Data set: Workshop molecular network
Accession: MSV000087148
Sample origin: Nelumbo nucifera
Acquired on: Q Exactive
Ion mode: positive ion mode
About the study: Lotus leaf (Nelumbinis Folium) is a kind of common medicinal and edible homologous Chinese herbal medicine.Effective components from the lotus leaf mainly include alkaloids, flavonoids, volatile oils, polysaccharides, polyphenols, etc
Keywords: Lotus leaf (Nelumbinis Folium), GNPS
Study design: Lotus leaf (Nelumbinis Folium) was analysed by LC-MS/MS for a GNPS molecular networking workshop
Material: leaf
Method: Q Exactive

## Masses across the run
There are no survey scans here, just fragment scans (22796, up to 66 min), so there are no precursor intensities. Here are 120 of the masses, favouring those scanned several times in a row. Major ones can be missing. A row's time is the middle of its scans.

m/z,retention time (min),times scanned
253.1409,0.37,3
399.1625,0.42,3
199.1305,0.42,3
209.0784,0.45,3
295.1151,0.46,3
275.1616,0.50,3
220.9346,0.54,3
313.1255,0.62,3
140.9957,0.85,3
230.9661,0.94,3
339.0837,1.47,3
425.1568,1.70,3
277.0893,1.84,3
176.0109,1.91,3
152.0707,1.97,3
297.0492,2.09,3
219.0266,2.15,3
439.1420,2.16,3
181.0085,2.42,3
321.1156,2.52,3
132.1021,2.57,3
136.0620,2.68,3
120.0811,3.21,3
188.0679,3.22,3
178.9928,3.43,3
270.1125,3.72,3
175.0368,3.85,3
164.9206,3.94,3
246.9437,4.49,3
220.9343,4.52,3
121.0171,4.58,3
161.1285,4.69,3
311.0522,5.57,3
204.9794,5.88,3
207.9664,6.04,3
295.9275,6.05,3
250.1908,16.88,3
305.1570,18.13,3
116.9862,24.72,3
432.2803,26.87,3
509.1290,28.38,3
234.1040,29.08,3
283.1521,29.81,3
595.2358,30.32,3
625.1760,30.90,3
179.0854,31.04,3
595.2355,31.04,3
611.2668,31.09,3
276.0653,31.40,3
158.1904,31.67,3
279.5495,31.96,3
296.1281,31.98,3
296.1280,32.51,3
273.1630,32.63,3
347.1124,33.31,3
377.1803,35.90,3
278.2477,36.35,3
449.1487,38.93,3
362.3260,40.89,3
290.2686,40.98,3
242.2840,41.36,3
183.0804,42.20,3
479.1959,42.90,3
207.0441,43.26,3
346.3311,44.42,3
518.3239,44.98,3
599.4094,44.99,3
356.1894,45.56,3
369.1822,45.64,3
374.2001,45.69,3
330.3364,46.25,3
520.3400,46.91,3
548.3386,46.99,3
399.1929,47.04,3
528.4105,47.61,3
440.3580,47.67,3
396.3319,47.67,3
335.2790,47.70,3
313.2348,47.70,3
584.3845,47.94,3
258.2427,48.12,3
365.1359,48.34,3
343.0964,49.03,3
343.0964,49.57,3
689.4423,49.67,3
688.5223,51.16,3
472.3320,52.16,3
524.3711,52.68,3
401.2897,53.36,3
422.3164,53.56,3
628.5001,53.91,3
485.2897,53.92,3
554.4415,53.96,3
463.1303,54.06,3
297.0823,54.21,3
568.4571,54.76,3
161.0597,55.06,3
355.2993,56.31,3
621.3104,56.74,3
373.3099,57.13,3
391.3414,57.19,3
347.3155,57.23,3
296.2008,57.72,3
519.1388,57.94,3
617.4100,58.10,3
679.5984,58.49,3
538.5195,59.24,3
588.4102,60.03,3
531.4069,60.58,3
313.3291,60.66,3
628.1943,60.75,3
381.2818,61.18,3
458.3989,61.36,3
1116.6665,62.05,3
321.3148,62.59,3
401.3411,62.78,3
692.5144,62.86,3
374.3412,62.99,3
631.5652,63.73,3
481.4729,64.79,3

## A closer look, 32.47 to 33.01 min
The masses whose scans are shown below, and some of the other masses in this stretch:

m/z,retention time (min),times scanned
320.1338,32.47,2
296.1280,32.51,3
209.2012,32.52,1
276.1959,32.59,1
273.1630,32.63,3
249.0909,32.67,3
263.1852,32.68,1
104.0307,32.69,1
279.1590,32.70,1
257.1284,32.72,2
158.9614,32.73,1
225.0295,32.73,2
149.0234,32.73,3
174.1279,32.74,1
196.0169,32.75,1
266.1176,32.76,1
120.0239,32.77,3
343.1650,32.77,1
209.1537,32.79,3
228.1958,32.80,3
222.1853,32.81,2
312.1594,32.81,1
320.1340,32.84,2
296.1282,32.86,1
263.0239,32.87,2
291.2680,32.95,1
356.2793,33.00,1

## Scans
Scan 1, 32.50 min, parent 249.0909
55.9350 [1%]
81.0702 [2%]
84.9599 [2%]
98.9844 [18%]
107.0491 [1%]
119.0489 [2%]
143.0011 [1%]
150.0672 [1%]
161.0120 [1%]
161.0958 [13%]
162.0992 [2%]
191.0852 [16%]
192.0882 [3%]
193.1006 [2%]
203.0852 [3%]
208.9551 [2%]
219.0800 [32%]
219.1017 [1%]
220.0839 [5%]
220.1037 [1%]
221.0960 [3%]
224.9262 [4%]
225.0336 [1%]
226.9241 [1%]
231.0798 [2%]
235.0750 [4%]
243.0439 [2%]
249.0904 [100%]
The ion is C17H13O2+. May be an in-source fragment. Estimated probability 1.00.
Peak formulas, by exact mass: m/z 119.0489 C8H7O+; m/z 191.0852 C15H11+ (C2H2O2 lost); m/z 193.1006 C15H13+ (C2O2 lost); m/z 203.0852 C16H11+ (CH2O2 lost); m/z 219.0800 C16H11O+ (CH2O lost); m/z 221.0960 C16H13O+ (CO lost); m/z 231.0798 C17H11O+ (H2O lost); m/z 235.0750 C16H11O2+ (CH2 lost); m/z 249.0904 precursor

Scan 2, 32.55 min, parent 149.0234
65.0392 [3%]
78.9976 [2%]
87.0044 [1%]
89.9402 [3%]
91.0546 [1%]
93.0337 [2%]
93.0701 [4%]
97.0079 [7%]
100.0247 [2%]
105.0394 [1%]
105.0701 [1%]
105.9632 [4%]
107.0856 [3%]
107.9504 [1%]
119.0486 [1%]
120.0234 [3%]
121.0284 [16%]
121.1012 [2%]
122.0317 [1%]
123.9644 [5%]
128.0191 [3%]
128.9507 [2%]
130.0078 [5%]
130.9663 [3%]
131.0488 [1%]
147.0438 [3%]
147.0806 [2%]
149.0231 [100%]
The ion is C8H5O3+.

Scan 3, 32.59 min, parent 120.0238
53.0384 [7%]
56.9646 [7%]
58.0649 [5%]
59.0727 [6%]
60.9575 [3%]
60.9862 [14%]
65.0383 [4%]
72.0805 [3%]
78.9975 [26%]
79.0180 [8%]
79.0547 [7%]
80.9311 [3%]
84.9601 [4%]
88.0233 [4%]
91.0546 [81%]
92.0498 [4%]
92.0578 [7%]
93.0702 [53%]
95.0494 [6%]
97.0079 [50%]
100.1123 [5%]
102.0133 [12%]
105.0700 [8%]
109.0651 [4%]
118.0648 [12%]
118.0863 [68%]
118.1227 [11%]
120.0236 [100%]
Losses from the precursor: H2O to 102.0133.

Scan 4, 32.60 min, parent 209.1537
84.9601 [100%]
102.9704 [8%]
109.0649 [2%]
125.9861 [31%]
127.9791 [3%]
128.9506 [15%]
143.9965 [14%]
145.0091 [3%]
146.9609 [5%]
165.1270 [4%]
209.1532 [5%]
Ion formula probably C13H21O2+. This ion alone may not settle the call. Much of the strong signal is not assigned to this ion.

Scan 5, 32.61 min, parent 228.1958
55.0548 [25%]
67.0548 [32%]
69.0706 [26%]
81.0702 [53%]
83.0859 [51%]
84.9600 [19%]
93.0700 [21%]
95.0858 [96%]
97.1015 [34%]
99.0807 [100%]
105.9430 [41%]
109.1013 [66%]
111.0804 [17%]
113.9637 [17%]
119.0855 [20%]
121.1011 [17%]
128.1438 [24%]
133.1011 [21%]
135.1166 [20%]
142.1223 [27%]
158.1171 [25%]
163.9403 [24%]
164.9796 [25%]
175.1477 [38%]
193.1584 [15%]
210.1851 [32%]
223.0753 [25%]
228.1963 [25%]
The ion is C13H26NO2+. Estimated probability 1.00.
Peak formulas, by exact mass: m/z 55.0548 C4H7+; m/z 67.0548 C5H7+; m/z 69.0706 C5H9+; m/z 81.0702 C6H9+; m/z 83.0859 C6H11+; m/z 93.0700 C7H9+; m/z 95.0858 C7H11+; m/z 97.1015 C7H13+; m/z 99.0807 C6H11O+; m/z 109.1013 C8H13+; m/z 111.0804 C7H11O+; m/z 119.0855 C9H11+; m/z 121.1011 C9H13+; m/z 133.1011 C10H13+; m/z 135.1166 C10H15+; m/z 158.1171 C8H16NO2+ (C5H10 lost); m/z 175.1477 C13H19+ (2 H2O + NH3 lost); m/z 193.1584 C13H21O+ (H2O + NH3 lost); m/z 210.1851 C13H24NO+ (H2O lost); m/z 228.1963 precursor

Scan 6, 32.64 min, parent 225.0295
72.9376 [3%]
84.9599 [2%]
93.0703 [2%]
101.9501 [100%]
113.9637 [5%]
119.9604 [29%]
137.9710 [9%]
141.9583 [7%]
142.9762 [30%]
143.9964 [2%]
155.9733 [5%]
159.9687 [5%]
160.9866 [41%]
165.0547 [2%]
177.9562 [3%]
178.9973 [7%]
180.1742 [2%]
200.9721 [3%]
Likely inorganic or metal-containing ion. Estimated probability 0.80.

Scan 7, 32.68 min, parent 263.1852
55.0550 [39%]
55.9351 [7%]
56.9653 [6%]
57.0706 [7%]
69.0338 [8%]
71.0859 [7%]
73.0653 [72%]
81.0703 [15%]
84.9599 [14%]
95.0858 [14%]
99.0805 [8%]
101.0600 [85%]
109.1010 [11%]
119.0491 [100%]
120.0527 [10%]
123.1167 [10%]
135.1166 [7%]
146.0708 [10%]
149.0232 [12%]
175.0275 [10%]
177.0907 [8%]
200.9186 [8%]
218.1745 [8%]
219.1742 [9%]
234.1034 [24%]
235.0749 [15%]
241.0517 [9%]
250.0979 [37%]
The ion is C13H27O5+. Estimated probability 0.98.
Peak formulas, by exact mass: m/z 55.0550 C4H7+; m/z 57.0706 C4H9+; m/z 69.0338 C4H5O+; m/z 71.0859 C5H11+; m/z 73.0653 C4H9O+; m/z 81.0703 C6H9+; m/z 95.0858 C7H11+; m/z 99.0805 C6H11O+; m/z 101.0600 C5H9O2+; m/z 109.1010 C8H13+; m/z 119.0491 C8H7O+; m/z 123.1167 C9H15+; m/z 135.1166 C10H15+

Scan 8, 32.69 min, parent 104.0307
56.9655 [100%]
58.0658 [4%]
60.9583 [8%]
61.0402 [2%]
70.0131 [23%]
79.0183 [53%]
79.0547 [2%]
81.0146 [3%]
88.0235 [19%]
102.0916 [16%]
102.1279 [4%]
Unassigned.

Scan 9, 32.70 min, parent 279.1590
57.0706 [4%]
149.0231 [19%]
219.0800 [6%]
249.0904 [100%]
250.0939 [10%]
Likely formula C16H22O4 ([M+H]+, ion C16H23O4+). Much of the strong signal is not assigned to this ion.

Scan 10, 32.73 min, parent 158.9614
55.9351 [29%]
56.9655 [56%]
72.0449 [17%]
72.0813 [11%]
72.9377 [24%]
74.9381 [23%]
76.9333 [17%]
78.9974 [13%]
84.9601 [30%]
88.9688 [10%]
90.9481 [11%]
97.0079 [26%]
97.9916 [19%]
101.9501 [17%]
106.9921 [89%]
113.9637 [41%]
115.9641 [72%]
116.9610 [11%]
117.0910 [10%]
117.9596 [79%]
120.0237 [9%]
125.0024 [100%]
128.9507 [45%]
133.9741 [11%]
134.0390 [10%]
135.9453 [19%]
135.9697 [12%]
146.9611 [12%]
Likely salt cluster ion. Estimated probability 0.80.

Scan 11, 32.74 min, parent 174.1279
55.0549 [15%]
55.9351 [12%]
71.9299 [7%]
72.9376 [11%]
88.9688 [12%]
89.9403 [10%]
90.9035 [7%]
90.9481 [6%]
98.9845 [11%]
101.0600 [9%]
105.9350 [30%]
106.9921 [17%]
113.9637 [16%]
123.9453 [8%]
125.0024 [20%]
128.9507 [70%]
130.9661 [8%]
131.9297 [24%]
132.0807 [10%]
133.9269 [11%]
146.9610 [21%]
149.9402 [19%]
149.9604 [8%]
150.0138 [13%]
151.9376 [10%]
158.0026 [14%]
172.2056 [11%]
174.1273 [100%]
Losses from the precursor: C3H6 to 132.0807. By mass alone: 132.0807 C9H10N+.

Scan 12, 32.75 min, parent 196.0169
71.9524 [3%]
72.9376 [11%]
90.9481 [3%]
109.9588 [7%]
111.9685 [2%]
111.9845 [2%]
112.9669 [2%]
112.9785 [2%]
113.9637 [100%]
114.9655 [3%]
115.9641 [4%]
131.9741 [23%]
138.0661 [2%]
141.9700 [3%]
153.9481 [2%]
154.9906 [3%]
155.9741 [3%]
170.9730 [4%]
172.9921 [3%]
Likely inorganic or metal-containing ion. Estimated probability 0.80.

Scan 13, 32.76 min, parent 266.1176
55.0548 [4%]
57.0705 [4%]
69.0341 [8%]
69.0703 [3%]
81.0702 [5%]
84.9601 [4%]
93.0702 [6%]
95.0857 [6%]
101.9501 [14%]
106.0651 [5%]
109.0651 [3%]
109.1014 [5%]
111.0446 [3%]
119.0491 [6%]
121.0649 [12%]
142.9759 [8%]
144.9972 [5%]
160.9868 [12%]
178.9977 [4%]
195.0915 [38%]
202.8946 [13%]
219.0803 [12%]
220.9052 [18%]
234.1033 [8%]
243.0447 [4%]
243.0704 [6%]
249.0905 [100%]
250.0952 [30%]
The ion is C17H16NO2+.

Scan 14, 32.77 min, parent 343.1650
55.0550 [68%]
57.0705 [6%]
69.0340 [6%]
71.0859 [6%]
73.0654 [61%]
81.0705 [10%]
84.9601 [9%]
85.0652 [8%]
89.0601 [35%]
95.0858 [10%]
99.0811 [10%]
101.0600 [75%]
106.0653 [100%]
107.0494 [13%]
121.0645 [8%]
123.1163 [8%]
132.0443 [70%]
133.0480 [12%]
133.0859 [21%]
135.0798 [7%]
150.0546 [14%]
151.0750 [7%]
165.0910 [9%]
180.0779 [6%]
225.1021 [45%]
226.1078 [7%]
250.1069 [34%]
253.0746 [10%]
Likely formula C19H22N2O4 ([M+H]+, ion C19H23N2O4+). Estimated probability 0.84. Likely class: Benzene and substituted derivatives.
Structure candidates for C19H22N2O4 [M+H]+, most likely first: CCOC(=O)Nc1ccc(Cc2ccc(NC(=O)OCC)cc2)cc1 0.29; CCOC(=O)Nc1ccccc1Cc1ccccc1NC(=O)OCC 0.05; O=CNc1ccc(Cc2ccc(NC(=O)OCCCCO)cc2)cc1 0.03; other 0.63
Peak formulas, by exact mass: m/z 55.0550 C4H7+; m/z 57.0705 C4H9+; m/z 69.0340 C4H5O+; m/z 71.0859 C5H11+; m/z 73.0654 C4H9O+; m/z 81.0705 C6H9+; m/z 85.0652 C5H9O+; m/z 95.0858 C7H11+; m/z 99.0811 C6H11O+; m/z 101.0600 C5H9O2+; m/z 106.0653 C7H8N+; m/z 107.0494 C7H7O+; m/z 121.0645 C8H9O+; m/z 123.1163 C9H15+; m/z 132.0443 C8H6NO+; m/z 135.0798 C9H11O+; m/z 150.0546 C8H8NO2+; m/z 151.0750 C9H11O2+; m/z 165.0910 C10H13O2+; m/z 225.1021 C14H13N2O+; m/z 250.1069 C13H16NO4+ (C6H7N lost); m/z 253.0746 C15H11NO3+•

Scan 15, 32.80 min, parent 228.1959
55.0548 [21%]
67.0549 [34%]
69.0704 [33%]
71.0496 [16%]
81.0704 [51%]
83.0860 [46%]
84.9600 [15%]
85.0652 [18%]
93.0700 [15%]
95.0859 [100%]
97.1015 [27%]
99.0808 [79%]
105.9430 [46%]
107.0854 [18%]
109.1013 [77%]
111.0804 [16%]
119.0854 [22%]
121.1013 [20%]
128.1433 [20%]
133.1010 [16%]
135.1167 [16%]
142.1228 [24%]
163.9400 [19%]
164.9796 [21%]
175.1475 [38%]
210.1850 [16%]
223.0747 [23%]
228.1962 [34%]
The ion is C13H26NO2+. Estimated probability 1.00.
Peak formulas, by exact mass: m/z 55.0548 C4H7+; m/z 67.0549 C5H7+; m/z 69.0704 C5H9+; m/z 71.0496 C4H7O+; m/z 81.0704 C6H9+; m/z 83.0860 C6H11+; m/z 85.0652 C5H9O+; m/z 93.0700 C7H9+; m/z 95.0859 C7H11+; m/z 97.1015 C7H13+; m/z 99.0808 C6H11O+; m/z 107.0854 C8H11+; m/z 109.1013 C8H13+; m/z 111.0804 C7H11O+; m/z 119.0854 C9H11+; m/z 121.1013 C9H13+; m/z 133.1010 C10H13+; m/z 135.1167 C10H15+; m/z 175.1475 C13H19+ (2 H2O + NH3 lost); m/z 210.1850 C13H24NO+ (H2O lost); m/z 228.1962 precursor

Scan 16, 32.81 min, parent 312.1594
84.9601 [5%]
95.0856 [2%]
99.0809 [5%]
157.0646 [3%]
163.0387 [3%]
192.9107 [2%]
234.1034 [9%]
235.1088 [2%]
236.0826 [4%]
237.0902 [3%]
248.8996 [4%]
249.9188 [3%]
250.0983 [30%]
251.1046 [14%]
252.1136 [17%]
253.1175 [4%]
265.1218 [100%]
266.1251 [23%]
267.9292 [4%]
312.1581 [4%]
The ion is C19H22NO3+. Estimated probability 1.00.
Peak formulas, by exact mass: m/z 99.0809 C6H11O+; m/z 250.0983 C17H14O2+•; m/z 265.1218 C18H17O2+ (CH5NO lost)

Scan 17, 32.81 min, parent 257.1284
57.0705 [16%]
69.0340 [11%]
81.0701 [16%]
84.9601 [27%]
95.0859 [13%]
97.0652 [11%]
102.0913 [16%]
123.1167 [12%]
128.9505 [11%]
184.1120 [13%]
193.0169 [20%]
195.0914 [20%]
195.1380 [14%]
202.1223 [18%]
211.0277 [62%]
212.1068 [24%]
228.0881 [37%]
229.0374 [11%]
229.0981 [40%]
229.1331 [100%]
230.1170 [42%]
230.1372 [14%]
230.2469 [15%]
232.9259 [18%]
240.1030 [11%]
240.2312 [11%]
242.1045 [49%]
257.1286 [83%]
Ion formula probably C15H17N2O2+. Estimated probability 0.85.
Peak formulas, by exact mass: m/z 57.0705 C4H9+; m/z 69.0340 C4H5O+; m/z 81.0701 C6H9+; m/z 95.0859 C7H11+; m/z 97.0652 C6H9O+; m/z 102.0913 C5H12NO+; m/z 184.1120 C13H14N+ (C2H3NO2 lost); m/z 195.0914 C13H11N2+ (C2H6O2 lost); m/z 202.1223 C13H16NO+ (C2HNO lost); m/z 212.1068 C14H14NO+ (CH3NO lost); m/z 229.0981 C13H13N2O2+ (C2H4 lost); m/z 229.1331 C14H17N2O+ (CO lost); m/z 230.1170 C14H16NO2+ (HCN lost); m/z 240.1030 C15H14NO2+ (NH3 lost); m/z 242.1045 C14H14N2O2+•; m/z 257.1286 precursor

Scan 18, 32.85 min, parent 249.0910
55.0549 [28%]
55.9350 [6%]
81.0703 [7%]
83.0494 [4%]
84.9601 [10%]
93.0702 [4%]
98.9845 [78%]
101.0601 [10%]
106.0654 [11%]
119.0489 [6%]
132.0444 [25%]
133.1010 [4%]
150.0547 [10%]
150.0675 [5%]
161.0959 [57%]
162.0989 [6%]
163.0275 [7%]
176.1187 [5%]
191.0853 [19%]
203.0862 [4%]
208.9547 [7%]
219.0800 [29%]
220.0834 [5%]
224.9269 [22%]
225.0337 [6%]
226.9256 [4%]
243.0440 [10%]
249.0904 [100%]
The ion is C17H13O2+. This scan alone may not settle the call.

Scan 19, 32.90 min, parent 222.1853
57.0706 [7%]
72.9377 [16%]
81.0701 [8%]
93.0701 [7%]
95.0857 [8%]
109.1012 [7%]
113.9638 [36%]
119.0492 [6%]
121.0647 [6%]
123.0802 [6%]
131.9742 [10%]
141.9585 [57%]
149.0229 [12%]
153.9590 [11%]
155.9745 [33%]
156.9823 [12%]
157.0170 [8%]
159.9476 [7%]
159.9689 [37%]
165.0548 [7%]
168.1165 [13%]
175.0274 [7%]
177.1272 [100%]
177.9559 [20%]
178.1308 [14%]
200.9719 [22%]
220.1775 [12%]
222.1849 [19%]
The ion is C14H24NO+. Much of the strong signal is not assigned to this ion.

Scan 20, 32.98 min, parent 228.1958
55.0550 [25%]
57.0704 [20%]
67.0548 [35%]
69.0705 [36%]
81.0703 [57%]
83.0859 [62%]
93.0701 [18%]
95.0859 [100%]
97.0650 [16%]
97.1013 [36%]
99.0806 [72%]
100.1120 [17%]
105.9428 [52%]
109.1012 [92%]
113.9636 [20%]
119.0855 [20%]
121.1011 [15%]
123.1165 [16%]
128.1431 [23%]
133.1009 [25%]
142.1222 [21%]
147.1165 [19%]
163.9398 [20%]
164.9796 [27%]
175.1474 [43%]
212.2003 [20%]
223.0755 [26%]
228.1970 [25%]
The ion is C13H26NO2+. Estimated probability 1.00.
Peak formulas, by exact mass: m/z 55.0550 C4H7+; m/z 57.0704 C4H9+; m/z 67.0548 C5H7+; m/z 69.0705 C5H9+; m/z 81.0703 C6H9+; m/z 83.0859 C6H11+; m/z 93.0701 C7H9+; m/z 95.0859 C7H11+; m/z 97.0650 C6H9O+; m/z 97.1013 C7H13+; m/z 99.0806 C6H11O+; m/z 109.1012 C8H13+; m/z 119.0855 C9H11+; m/z 121.1011 C9H13+; m/z 123.1165 C9H15+; m/z 133.1009 C10H13+; m/z 147.1165 C11H15+; m/z 175.1474 C13H19+ (2 H2O + NH3 lost); m/z 228.1970 precursor

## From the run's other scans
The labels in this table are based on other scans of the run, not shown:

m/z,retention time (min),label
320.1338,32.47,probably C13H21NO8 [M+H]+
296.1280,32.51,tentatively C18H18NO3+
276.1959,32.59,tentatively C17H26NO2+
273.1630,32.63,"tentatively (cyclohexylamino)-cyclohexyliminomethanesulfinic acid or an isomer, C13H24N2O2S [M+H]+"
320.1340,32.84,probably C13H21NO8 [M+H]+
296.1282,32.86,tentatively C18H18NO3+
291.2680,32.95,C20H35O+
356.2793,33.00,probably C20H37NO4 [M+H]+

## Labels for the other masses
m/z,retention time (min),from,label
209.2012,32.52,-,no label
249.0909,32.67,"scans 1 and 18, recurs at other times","C17H13O2+ (perhaps background, or a peak's tail)"
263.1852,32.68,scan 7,C13H27O5+
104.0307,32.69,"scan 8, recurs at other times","no label (perhaps background, or a peak's tail)"
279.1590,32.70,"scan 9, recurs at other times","probably C16H22O4 [M+H]+ (the spectrum may be mixed) (perhaps background, or a peak's tail)"
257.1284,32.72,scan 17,tentatively C15H17N2O2+
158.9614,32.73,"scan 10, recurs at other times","probably a salt cluster ion (perhaps background, or a peak's tail)"
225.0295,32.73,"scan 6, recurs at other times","probably an inorganic or metal-containing ion (perhaps background, or a peak's tail)"
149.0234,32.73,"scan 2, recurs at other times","probably C8H5O3+ (perhaps background, or a peak's tail)"
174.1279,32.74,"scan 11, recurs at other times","no label (perhaps background, or a peak's tail)"
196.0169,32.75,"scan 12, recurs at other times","probably an inorganic or metal-containing ion (perhaps background, or a peak's tail)"
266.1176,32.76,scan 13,probably C17H16NO2+
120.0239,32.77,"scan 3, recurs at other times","no label (perhaps background, or a peak's tail)"
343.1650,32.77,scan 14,probably C19H22N2O4 [M+H]+
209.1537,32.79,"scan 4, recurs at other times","tentatively C13H21O2+ (the spectrum may be mixed) (perhaps background, or a peak's tail)"
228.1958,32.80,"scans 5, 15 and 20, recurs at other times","C13H26NO2+ (perhaps background, or a peak's tail)"
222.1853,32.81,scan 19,probably C14H24NO+ (the spectrum may be mixed)
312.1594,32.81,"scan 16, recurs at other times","C19H22NO3+ (perhaps background, or a peak's tail)"
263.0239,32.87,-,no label